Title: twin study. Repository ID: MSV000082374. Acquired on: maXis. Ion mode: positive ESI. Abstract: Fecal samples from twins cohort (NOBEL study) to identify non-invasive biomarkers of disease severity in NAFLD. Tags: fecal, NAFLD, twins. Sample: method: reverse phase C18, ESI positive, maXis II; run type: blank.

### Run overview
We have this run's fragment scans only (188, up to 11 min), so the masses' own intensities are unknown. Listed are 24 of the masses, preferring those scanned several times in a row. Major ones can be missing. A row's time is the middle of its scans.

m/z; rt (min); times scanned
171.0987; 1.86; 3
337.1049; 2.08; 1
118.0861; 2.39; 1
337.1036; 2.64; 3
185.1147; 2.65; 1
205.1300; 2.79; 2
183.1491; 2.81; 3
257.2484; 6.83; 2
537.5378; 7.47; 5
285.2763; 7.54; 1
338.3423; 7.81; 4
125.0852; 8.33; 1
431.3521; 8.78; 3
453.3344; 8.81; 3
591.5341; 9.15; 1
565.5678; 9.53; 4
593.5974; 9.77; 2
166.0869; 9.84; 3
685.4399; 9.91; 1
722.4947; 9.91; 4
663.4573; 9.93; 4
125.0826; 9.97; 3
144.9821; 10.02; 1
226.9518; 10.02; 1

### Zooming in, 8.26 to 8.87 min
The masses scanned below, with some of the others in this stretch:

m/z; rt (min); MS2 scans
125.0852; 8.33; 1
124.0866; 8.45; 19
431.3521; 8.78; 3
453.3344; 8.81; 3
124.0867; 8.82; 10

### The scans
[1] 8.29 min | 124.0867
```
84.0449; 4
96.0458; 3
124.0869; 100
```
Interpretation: Ion formula probably C6H10N3+. This scan alone may not settle the call.

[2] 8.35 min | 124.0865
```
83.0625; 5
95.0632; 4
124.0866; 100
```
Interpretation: Ion formula C6H10N3+; adduct and structure open. This scan alone may not settle the call.

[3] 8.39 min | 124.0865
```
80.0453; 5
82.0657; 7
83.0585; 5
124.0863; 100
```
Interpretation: Ion formula C6H10N3+; adduct and structure open. This scan alone may not settle the call.

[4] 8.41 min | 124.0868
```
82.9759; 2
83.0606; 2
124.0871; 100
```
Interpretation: Ion formula C6H10N3+; adduct and structure open. This scan alone may not settle the call.

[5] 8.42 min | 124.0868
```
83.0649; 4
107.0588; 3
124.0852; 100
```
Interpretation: Ion formula probably C6H10N3+. This scan alone may not settle the call.

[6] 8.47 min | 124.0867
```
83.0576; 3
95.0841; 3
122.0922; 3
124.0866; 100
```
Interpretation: Ion formula probably C6H10N3+.

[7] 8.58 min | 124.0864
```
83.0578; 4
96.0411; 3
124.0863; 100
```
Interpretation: Ion formula probably C6H10N3+. This scan alone may not settle the call.

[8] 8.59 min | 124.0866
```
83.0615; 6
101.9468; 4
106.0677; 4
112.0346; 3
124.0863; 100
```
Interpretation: Ion formula C6H10N3+; adduct and structure open. This scan alone may not settle the call.

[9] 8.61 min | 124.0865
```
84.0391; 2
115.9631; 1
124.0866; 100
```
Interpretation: Ion formula C6H10N3+; adduct and structure open. This scan alone may not settle the call.

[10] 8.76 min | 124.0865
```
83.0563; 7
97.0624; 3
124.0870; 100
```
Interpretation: Ion formula probably C6H10N3+. This scan alone may not settle the call.

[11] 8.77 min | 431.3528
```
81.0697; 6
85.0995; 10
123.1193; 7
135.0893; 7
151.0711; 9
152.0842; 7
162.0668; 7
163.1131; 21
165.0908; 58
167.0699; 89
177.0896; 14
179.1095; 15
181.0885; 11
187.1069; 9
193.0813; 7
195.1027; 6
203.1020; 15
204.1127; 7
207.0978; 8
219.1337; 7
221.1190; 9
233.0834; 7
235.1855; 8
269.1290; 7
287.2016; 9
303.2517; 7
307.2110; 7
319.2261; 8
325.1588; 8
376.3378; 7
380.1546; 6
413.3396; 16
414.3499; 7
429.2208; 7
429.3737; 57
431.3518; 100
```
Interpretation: Ion formula probably C28H47O3+.
Peak assignments: 81.0697 = C6H9+; 165.0908 = C10H13O2+; 167.0699 = C9H11O3+; 177.0896 = C11H13O2+; 319.2261 = C20H31O3+; 413.3396 = C28H45O2+ (H2O lost); 431.3518 = precursor

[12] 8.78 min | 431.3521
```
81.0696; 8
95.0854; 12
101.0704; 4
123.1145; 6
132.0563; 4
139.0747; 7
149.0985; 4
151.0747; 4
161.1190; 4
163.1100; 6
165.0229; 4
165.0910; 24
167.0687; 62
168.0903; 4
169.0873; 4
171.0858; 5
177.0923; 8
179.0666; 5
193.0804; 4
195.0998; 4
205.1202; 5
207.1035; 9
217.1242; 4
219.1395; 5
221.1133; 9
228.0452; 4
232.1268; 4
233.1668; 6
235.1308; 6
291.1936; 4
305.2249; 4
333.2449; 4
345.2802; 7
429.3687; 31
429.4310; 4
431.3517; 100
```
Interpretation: Ion formula probably C28H47O3+.
Peak assignments: 81.0696 = C6H9+; 95.0854 = C7H11+; 139.0747 = C8H11O2+; 151.0747 = C9H11O2+; 165.0910 = C10H13O2+; 167.0687 = C9H11O3+; 195.0998 = C11H15O3+; 205.1202 = C13H17O2+; 235.1308 = C14H19O3+; 291.1936 = C18H27O3+; 431.3517 = precursor

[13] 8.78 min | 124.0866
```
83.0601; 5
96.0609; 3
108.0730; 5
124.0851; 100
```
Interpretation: Ion formula C6H10N3+; adduct and structure open.

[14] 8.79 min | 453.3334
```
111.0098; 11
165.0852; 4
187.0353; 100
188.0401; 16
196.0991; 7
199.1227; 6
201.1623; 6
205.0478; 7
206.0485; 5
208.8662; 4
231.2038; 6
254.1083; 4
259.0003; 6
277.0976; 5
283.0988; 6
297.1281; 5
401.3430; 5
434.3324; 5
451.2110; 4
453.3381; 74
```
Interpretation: Ion formula probably C30H45O3+. This scan alone may not settle the call. Much of the strong signal is not assigned to this ion.

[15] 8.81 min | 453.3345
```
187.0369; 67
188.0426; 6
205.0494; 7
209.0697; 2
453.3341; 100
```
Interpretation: Ion formula probably C30H45O3+. This scan alone may not settle the call.

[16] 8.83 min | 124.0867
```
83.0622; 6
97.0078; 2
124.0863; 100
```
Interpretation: Ion formula probably C6H10N3+. This scan alone may not settle the call.

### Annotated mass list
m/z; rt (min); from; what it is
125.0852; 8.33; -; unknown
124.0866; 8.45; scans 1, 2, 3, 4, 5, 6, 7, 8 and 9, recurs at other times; tentatively C6H10N3+ (perhaps background, or a peak's tail)
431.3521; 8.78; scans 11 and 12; tentatively C28H47O3+
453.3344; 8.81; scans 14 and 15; tentatively C30H45O3+ (the spectrum may be mixed)
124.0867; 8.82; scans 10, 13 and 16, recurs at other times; tentatively C6H10N3+ (perhaps background, or a peak's tail)